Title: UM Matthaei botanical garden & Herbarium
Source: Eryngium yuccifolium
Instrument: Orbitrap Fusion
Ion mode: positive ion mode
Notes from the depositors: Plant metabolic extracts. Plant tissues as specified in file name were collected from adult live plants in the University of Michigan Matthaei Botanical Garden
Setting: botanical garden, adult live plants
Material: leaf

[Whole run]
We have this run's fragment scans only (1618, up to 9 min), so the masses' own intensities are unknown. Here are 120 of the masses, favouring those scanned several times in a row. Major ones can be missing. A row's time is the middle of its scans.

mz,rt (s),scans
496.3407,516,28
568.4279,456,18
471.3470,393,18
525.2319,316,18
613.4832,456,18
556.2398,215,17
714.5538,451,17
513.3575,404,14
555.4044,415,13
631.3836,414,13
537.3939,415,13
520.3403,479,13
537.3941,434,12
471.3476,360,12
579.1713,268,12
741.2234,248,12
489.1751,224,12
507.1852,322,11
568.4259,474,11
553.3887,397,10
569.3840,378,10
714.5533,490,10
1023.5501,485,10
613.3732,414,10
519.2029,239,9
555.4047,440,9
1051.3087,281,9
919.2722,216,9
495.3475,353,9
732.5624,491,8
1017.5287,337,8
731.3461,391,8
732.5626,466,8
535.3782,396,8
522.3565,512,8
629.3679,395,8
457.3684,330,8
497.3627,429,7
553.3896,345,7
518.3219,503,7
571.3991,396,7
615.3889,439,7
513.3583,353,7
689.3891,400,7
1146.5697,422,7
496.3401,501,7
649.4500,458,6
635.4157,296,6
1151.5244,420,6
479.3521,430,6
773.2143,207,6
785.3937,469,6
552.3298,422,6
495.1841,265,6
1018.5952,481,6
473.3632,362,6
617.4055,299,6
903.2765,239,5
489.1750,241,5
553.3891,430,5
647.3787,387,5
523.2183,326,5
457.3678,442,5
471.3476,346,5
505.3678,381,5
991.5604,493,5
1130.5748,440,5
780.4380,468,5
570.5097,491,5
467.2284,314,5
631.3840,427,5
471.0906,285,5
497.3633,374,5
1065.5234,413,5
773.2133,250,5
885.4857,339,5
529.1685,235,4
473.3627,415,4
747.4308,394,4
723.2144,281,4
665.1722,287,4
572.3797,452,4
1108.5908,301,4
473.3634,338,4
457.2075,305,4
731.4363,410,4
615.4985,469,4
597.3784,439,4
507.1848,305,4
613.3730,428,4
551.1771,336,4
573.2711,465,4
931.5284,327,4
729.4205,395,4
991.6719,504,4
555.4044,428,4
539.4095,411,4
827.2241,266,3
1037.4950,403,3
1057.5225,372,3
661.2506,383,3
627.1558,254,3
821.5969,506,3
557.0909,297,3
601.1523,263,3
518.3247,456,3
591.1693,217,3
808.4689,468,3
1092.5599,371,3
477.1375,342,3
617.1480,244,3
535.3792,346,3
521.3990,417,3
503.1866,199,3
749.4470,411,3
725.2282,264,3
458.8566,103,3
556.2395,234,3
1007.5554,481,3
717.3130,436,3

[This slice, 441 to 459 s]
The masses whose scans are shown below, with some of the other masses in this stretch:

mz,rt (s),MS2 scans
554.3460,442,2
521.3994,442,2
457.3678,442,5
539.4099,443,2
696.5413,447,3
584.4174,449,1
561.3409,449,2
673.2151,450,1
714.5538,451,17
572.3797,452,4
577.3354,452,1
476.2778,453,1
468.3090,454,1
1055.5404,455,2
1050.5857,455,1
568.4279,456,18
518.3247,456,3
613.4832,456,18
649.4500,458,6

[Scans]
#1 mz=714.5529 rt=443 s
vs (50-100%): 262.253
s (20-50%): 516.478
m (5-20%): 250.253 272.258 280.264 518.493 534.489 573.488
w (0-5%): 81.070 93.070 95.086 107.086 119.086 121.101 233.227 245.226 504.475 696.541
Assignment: Tentatively the lipid HexCer 34:2;O3 (C40H75NO9, [M+H]+). (p = 0.63).
Annotated peaks:
  233.227 C17H29+
  245.226 C18H29+
  250.253 C17H32N+
  262.253 C18H32N+
  272.258 C16H34NO2+
  280.264 C18H34NO+
  516.478 C34H62NO2+
  518.493 C34H64NO2+
  534.489 C34H64NO3+
  573.488 C37H65O4+

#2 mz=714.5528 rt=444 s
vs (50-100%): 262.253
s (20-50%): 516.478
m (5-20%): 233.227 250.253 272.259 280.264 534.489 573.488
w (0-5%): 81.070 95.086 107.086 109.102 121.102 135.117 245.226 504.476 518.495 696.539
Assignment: Tentatively the lipid HexCer 34:2;O3 (C40H75NO9, [M+H]+). (p = 0.63).
Annotated peaks:
  233.227 C17H29+
  245.226 C18H29+
  250.253 C17H32N+
  262.253 C18H32N+
  272.259 C16H34NO2+
  280.264 C18H34NO+
  516.478 C34H62NO2+
  518.495 C34H64NO2+
  534.489 C34H64NO3+
  573.488 C37H65O4+

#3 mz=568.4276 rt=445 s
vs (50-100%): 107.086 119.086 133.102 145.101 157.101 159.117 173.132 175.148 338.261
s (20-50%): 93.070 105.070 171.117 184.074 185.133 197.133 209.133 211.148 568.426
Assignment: Low-mass fragments fit 173.132 C13H17+, 171.117 C13H15+, 159.117 C12H15+, 157.101 C12H13+, 145.101 C11H13+, 133.102 C10H13+, 119.086 C9H11+, 107.086 C8H11+, 105.070 C8H9+, 93.070 C7H9+.

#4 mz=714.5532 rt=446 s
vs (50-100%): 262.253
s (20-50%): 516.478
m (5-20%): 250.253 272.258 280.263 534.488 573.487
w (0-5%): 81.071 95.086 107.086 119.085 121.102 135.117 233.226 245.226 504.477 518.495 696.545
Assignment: Tentatively the lipid HexCer 34:2;O3 (C40H75NO9, [M+H]+). (p = 0.63).
Annotated peaks:
  233.226 C17H29+
  245.226 C18H29+
  250.253 C17H32N+
  262.253 C18H32N+
  280.263 C18H34NO+
  516.478 C34H62NO2+
  518.495 C34H64NO2+

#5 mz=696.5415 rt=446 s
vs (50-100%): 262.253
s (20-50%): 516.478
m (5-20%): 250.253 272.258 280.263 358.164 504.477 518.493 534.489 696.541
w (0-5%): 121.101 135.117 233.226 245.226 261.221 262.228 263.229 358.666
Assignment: Appears at about the same time as scan 1, and the two masses fit one molecule, C40H75NO9, as [M+H]+ there and [M+H-H2O]+ here. The ion is then C40H74NO8+.
Annotated peaks:
  233.226 C17H29+
  245.226 C18H29+
  250.253 C17H32N+
  261.221 C18H29O+
  262.253 C18H32N+
  272.258 C16H34NO2+
  280.263 C18H34NO+
  358.164 C17H26O8+•
  516.478 C34H62NO2+
  518.493 C34H64NO2+
  534.489 C34H64NO3+
  696.541 C40H74NO8+ precursor

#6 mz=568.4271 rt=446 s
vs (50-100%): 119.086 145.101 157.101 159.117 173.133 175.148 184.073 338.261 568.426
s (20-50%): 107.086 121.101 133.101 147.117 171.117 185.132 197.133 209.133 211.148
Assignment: Low-mass fragments fit 173.133 C13H17+, 171.117 C13H15+, 159.117 C12H15+, 157.101 C12H13+, 147.117 C11H15+, 145.101 C11H13+, 133.101 C10H13+, 121.101 C9H13+, 119.086 C9H11+, 107.086 C8H11+. Ranked ion formulas (unconfirmed): C38H54N3O+, score 0.41.

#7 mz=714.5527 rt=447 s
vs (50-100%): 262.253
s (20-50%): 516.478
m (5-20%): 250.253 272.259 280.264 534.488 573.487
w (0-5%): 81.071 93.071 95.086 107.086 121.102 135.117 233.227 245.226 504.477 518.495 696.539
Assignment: Tentatively the lipid HexCer 34:2;O3 (C40H75NO9, [M+H]+). (p = 0.63).
Annotated peaks:
  233.227 C17H29+
  250.253 C17H32N+
  262.253 C18H32N+
  272.259 C16H34NO2+
  280.264 C18H34NO+
  504.477 C33H62NO2+
  516.478 C34H62NO2+
  518.495 C34H64NO2+
  534.488 C34H64NO3+
  573.487 C37H65O4+

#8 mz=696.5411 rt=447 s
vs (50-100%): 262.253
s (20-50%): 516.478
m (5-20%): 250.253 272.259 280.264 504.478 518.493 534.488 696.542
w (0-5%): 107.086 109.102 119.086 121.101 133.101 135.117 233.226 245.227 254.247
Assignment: Elutes with scan 1, and the two masses fit one molecule, C40H75NO9, as [M+H]+ there and [M+H-H2O]+ here. The ion is then C40H74NO8+.
Annotated peaks:
  233.226 C17H29+
  245.227 C18H29+
  250.253 C17H32N+
  262.253 C18H32N+
  272.259 C16H34NO2+
  280.264 C18H34NO+
  504.478 C33H62NO2+
  516.478 C34H62NO2+
  518.493 C34H64NO2+
  534.488 C34H64NO3+
  696.542 C40H74NO8+ precursor

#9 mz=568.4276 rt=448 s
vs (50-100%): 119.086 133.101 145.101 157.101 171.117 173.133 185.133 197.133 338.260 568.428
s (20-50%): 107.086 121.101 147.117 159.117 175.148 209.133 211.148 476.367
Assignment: Low-mass fragments fit 173.133 C13H17+, 171.117 C13H15+, 159.117 C12H15+, 157.101 C12H13+, 147.117 C11H15+, 145.101 C11H13+, 133.101 C10H13+, 121.101 C9H13+, 119.086 C9H11+, 107.086 C8H11+. Ranked ion formulas (unconfirmed): C38H54N3O+, score 0.10.

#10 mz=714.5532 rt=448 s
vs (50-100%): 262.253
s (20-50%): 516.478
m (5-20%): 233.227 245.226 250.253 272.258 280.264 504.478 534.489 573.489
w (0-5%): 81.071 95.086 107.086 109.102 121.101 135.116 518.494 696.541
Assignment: Tentatively the lipid HexCer 34:2;O3 (C40H75NO9, [M+H]+). (p = 0.63).
Annotated peaks:
  233.227 C17H29+
  245.226 C18H29+
  250.253 C17H32N+
  262.253 C18H32N+
  272.258 C16H34NO2+
  280.264 C18H34NO+
  504.478 C33H62NO2+
  516.478 C34H62NO2+
  518.494 C34H64NO2+
  534.489 C34H64NO3+
  573.489 C37H65O4+

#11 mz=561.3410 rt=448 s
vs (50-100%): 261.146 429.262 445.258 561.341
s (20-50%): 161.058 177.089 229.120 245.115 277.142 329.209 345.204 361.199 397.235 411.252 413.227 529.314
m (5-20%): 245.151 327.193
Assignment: Best ion formula, uncertain: C30H50NaO8+. This spectrum alone may not be enough to confirm it. (p = 0.68).
Annotated peaks:
  161.058 C8H10NaO2+
  177.089 C9H14NaO2+
  229.120 C13H18NaO2+
  245.115 C13H18NaO3+
  245.151 C14H22NaO2+
  261.146 C14H22NaO3+
  277.142 C14H22NaO4+
  327.193 C19H28NaO3+
  329.209 C19H30NaO3+
  345.204 C19H30NaO4+
  361.199 C19H30NaO5+
  397.235 C23H34NaO4+
  411.252 C24H36NaO4+
  429.262 C24H38NaO5+
  445.258 C24H38NaO6+
  529.314 C29H46NaO7+ (loss of CH4O)
  561.341 C30H50NaO8+ precursor

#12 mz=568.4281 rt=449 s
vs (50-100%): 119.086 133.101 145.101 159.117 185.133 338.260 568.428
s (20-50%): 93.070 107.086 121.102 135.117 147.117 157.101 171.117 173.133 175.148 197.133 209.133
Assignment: Low-mass fragments fit 173.133 C13H17+, 171.117 C13H15+, 159.117 C12H15+, 157.101 C12H13+, 147.117 C11H15+, 145.101 C11H13+, 135.117 C10H15+, 133.101 C10H13+, 121.102 C9H13+, 119.086 C9H11+, 107.086 C8H11+, 93.070 C7H9+. Ranked ion formulas (unconfirmed): C36H59NO2P+, score 0.15.

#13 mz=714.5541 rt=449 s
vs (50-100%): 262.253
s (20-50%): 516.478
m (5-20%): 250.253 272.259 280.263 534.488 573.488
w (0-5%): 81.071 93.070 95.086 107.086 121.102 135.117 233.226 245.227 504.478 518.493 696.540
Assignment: Tentatively the lipid HexCer 34:2;O3 (C40H75NO9, [M+H]+). (p = 0.63).
Annotated peaks:
  233.226 C17H29+
  245.227 C18H29+
  250.253 C17H32N+
  262.253 C18H32N+
  272.259 C16H34NO2+
  280.263 C18H34NO+
  504.478 C33H62NO2+
  516.478 C34H62NO2+
  518.493 C34H64NO2+
  534.488 C34H64NO3+
  573.488 C37H65O4+

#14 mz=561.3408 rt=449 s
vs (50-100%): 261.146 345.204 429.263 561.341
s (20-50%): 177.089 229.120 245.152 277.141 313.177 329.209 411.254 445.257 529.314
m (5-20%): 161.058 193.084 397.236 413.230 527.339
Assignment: Precursor loses CH4O to 529.314.

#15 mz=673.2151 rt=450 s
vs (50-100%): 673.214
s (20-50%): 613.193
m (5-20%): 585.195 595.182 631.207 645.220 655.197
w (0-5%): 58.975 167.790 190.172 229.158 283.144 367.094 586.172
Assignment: Best ion formula, uncertain: C34H33N4O11+. (p = 0.70).
Annotated peaks:
  283.144 C17H19N2O2+
  367.094 C19H15N2O6+
  586.172 C32H28NO10+ (loss of C2H5N3O)
  613.193 C32H29N4O9+ (loss of C2H4O2)
  645.220 C33H33N4O10+ (loss of CO)
  673.214 C34H33N4O11+ precursor

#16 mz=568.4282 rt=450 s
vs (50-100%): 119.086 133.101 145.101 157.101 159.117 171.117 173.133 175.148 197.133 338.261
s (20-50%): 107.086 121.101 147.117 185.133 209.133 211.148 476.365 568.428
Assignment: Low-mass fragments fit 173.133 C13H17+, 171.117 C13H15+, 159.117 C12H15+, 157.101 C12H13+, 147.117 C11H15+, 145.101 C11H13+, 133.101 C10H13+, 121.101 C9H13+, 119.086 C9H11+, 107.086 C8H11+. Ranked ion formulas (unconfirmed): C36H59NO2P+, score 0.16.

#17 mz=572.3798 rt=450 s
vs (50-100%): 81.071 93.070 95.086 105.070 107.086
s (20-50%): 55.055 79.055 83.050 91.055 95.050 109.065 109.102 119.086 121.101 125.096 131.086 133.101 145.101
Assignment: Likely formula C30H50O9 ([M+NH4]+, ion C30H54NO9+). (p = 0.96).
Annotated peaks:
  55.055 C4H7+
  79.055 C6H7+
  81.071 C6H9+
  83.050 C5H7O+
  91.055 C7H7+
  93.070 C7H9+
  95.050 C6H7O+
  95.086 C7H11+
  105.070 C8H9+
  107.086 C8H11+
  109.065 C7H9O+
  109.102 C8H13+
  119.086 C9H11+
  121.101 C9H13+
  125.096 C8H13O+
  131.086 C10H11+
  133.101 C10H13+
  145.101 C11H13+
Chance of each structure for C30H50O9 [M+NH4]+:
  CCC(O)C(C)C1OC1CC(C)(O)C=CC=C(C)C1OC(=O)CC(O)CCC(C)(O)C(OC(C)=O)CCC1C, p=9%
  CCC(O)C(C)(O)C1OC1CC(C)C=CC=C(C)C1OC(=O)CC(O)CCC(C)(O)C(OC(C)=O)CCC1C, p=4%
  CCC(O)C(C)C(O)C(O)CC(C)C=CC=C(C)C1OC(=O)CC(O)CCC(C)(O)C(OC(C)=O)C=CC1C, p=3%
  not listed, p=84%

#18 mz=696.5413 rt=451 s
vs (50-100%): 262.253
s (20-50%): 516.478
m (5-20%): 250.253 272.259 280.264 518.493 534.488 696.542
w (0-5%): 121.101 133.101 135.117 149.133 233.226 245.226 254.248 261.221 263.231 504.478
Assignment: Comes out with scan 1, and the two masses fit one molecule, C40H75NO9, as [M+H]+ there and [M+H-H2O]+ here. So this ion is probably C40H74NO8+.
Annotated peaks:
  233.226 C17H29+
  245.226 C18H29+
  250.253 C17H32N+
  262.253 C18H32N+
  272.259 C16H34NO2+
  280.264 C18H34NO+
  504.478 C33H62NO2+
  516.478 C34H62NO2+
  518.493 C34H64NO2+
  534.488 C34H64NO3+
  696.542 C40H74NO8+ precursor

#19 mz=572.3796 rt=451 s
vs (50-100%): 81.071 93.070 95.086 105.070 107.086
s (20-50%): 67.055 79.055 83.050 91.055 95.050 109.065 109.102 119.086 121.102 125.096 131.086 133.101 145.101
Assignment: Likely formula C30H50O9 ([M+NH4]+, ion C30H54NO9+). (p = 0.96).
Annotated peaks:
  67.055 C5H7+
  79.055 C6H7+
  81.071 C6H9+
  83.050 C5H7O+
  91.055 C7H7+
  93.070 C7H9+
  95.050 C6H7O+
  95.086 C7H11+
  105.070 C8H9+
  107.086 C8H11+
  109.065 C7H9O+
  109.102 C8H13+
  119.086 C9H11+
  121.102 C9H13+
  125.096 C8H13O+
  131.086 C10H11+
  133.101 C10H13+
  145.101 C11H13+
Chance of each structure for C30H50O9 [M+NH4]+:
  CCC(O)C(C)C1OC1CC(C)(O)C=CC=C(C)C1OC(=O)CC(O)CCC(C)(O)C(OC(C)=O)CCC1C, p=9%
  CCC(O)C(C)(O)C1OC1CC(C)C=CC=C(C)C1OC(=O)CC(O)CCC(C)(O)C(OC(C)=O)CCC1C, p=4%
  CCC(O)C(C)C(O)C(O)CC(C)C=CC=C(C)C1OC(=O)CC(O)CCC(C)(O)C(OC(C)=O)C=CC1C, p=3%
  not listed, p=84%

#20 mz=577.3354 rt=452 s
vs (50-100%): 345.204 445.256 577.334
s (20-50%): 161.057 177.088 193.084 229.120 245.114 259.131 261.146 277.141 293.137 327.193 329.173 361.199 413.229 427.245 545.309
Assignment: Elutes with scan 17, and the two masses fit one molecule, C30H50O9, as [M+NH4]+ there and [M+Na]+ here. That would make the ion C30H50NaO9+.
Annotated peaks:
  161.057 C8H10NaO2+
  177.088 C9H14NaO2+
  193.084 C9H14NaO3+
  229.120 C13H18NaO2+
  259.131 C14H20NaO3+
  261.146 C14H22NaO3+
  277.141 C14H22NaO4+
  293.137 C14H22NaO5+
  327.193 C19H28NaO3+
  329.173 C18H26NaO4+
  345.204 C19H30NaO4+
  361.199 C19H30NaO5+
  427.245 C24H36NaO5+
  445.256 C24H38NaO6+
  545.309 C29H46NaO8+ (loss of CH4O)
  577.334 C30H50NaO9+ precursor

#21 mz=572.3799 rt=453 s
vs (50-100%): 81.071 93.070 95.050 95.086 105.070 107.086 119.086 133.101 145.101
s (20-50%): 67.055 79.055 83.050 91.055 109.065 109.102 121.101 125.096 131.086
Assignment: Likely formula C30H50O9 ([M+NH4]+, ion C30H54NO9+). (p = 0.96).
Annotated peaks:
  67.055 C5H7+
  79.055 C6H7+
  81.071 C6H9+
  83.050 C5H7O+
  91.055 C7H7+
  93.070 C7H9+
  95.050 C6H7O+
  95.086 C7H11+
  105.070 C8H9+
  107.086 C8H11+
  109.065 C7H9O+
  109.102 C8H13+
  119.086 C9H11+
  121.101 C9H13+
  125.096 C8H13O+
  131.086 C10H11+
  133.101 C10H13+
  145.101 C11H13+
Chance of each structure for C30H50O9 [M+NH4]+:
  CCC(O)C(C)C1OC1CC(C)(O)C=CC=C(C)C1OC(=O)CC(O)CCC(C)(O)C(OC(C)=O)CCC1C, p=9%
  CCC(O)C(C)(O)C1OC1CC(C)C=CC=C(C)C1OC(=O)CC(O)CCC(C)(O)C(OC(C)=O)CCC1C, p=4%
  CCC(O)C(C)C(O)C(O)CC(C)C=CC=C(C)C1OC(=O)CC(O)CCC(C)(O)C(OC(C)=O)C=CC1C, p=3%
  not listed, p=84%

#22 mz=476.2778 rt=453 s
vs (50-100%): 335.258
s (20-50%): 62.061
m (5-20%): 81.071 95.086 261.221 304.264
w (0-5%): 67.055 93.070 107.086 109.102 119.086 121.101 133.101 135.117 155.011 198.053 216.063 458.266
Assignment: Level 3: LPE 18:3 | C23H42NO7P | [M+H]+.
Annotated peaks:
  62.061 C2H8NO+
  81.071 C6H9+
  95.086 C7H11+
  109.102 C8H13+
  121.101 C9H13+
  216.063 C5H15NO6P+
  261.221 C18H29O+
  304.264 C20H34NO+
  335.258 C21H35O3+
  458.266 C23H41NO6P+ (loss of H2O)

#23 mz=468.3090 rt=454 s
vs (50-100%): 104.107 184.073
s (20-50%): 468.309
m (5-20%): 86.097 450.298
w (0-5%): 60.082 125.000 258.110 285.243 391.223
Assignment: Fragments are those of a lysophosphatidylcholine. Mass fits LPC 14:0, C22H46NO7P, as [M+H]+.
Annotated peaks:
  86.097 C5H12N+
  104.107 C5H14NO+
  184.073 C5H15NO4P+
  450.298 C22H45NO6P+ (loss of H2O)
  468.309 C22H47NO7P+ precursor

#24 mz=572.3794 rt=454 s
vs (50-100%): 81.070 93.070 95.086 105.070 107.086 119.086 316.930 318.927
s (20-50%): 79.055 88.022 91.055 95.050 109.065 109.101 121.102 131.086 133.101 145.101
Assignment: Likely formula C30H50O9 ([M+NH4]+, ion C30H54NO9+). (p = 0.87).
Annotated peaks:
  79.055 C6H7+
  81.070 C6H9+
  91.055 C7H7+
  93.070 C7H9+
  95.050 C6H7O+
  95.086 C7H11+
  105.070 C8H9+
  107.086 C8H11+
  109.065 C7H9O+
  109.101 C8H13+
  119.086 C9H11+
  121.102 C9H13+
  131.086 C10H11+
  133.101 C10H13+
  145.101 C11H13+

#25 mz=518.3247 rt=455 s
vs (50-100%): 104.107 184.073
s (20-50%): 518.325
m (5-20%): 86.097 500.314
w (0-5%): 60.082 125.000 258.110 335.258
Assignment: Level 3: LPC 18:3 | C26H48NO7P | [M+H]+. Double-bond position and branching are not determined.
Annotated peaks:
  86.097 C5H12N+
  104.107 C5H14NO+
  184.073 C5H15NO4P+
  500.314 C26H47NO6P+ (loss of H2O)
  518.325 C26H49NO7P+ precursor

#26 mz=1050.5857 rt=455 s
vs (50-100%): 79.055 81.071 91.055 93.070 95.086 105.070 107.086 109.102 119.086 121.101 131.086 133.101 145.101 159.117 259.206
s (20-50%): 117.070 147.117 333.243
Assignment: Low-mass fragments fit 147.117 C11H15+, 145.101 C11H13+, 133.101 C10H13+, 131.086 C10H11+, 121.101 C9H13+, 119.086 C9H11+, 117.070 C9H9+, 109.102 C8H13+, 107.086 C8H11+, 105.070 C8H9+, 95.086 C7H11+, 93.070 C7H9+, 91.055 C7H7+, 81.071 C6H9+, 79.055 C6H7+.

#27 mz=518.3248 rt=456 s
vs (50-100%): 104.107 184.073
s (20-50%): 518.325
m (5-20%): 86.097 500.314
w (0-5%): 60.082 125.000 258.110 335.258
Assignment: Level 3: LPC 18:3 | C26H48NO7P | [M+H]+.
Annotated peaks:
  86.097 C5H12N+
  104.107 C5H14NO+
  184.073 C5H15NO4P+
  500.314 C26H47NO6P+ (loss of H2O)
  518.325 C26H49NO7P+ precursor

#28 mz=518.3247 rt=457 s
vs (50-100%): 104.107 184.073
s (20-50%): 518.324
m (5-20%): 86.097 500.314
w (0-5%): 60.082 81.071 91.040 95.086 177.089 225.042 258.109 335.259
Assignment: lysophosphatidylcholine; LPC 18:3; C26H48NO7P; [M+H]+.
Annotated peaks:
  86.097 C5H12N+
  104.107 C5H14NO+
  184.073 C5H15NO4P+
  500.314 C26H47NO6P+ (loss of H2O)
  518.324 C26H49NO7P+ precursor

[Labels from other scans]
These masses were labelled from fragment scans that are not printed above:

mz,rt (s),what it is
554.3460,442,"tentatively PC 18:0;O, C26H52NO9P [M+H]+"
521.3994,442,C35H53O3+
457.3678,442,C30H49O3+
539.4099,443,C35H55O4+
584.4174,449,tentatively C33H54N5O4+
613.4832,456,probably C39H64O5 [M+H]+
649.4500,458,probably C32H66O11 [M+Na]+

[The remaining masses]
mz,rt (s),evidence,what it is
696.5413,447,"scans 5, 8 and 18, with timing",probably [M+H-H2O]+ of the molecule that gives 714.5538 (tentatively HexCer 34:2;O3)
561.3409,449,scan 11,tentatively C30H50NaO8+
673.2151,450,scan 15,tentatively C34H33N4O11+
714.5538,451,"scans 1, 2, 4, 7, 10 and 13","tentatively HexCer 34:2;O3, C40H75NO9 [M+H]+"
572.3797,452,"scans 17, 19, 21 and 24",probably C30H50O9 [M+NH4]+
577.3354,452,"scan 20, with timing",probably [M+Na]+ of the molecule that gives 572.3797 (C30H50O9)
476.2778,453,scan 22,"LPE 18:3, C23H42NO7P [M+H]+"
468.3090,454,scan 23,"LPC 14:0, C22H46NO7P [M+H]+"
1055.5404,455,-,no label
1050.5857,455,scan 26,no label
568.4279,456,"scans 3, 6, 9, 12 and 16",no label
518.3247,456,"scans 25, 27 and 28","LPC 18:3, C26H48NO7P [M+H]+"

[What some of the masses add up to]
- At 451 s, 2 masses probably come from one molecule, tentatively HexCer 34:2;O3 (C40H75NO9): 714.5538 [M+H]+ and 696.5413 [M+H-H2O]+.
- At 452 s, 2 masses probably come from one molecule, C30H50O9: 572.3797 [M+NH4]+ and 577.3354 [M+Na]+.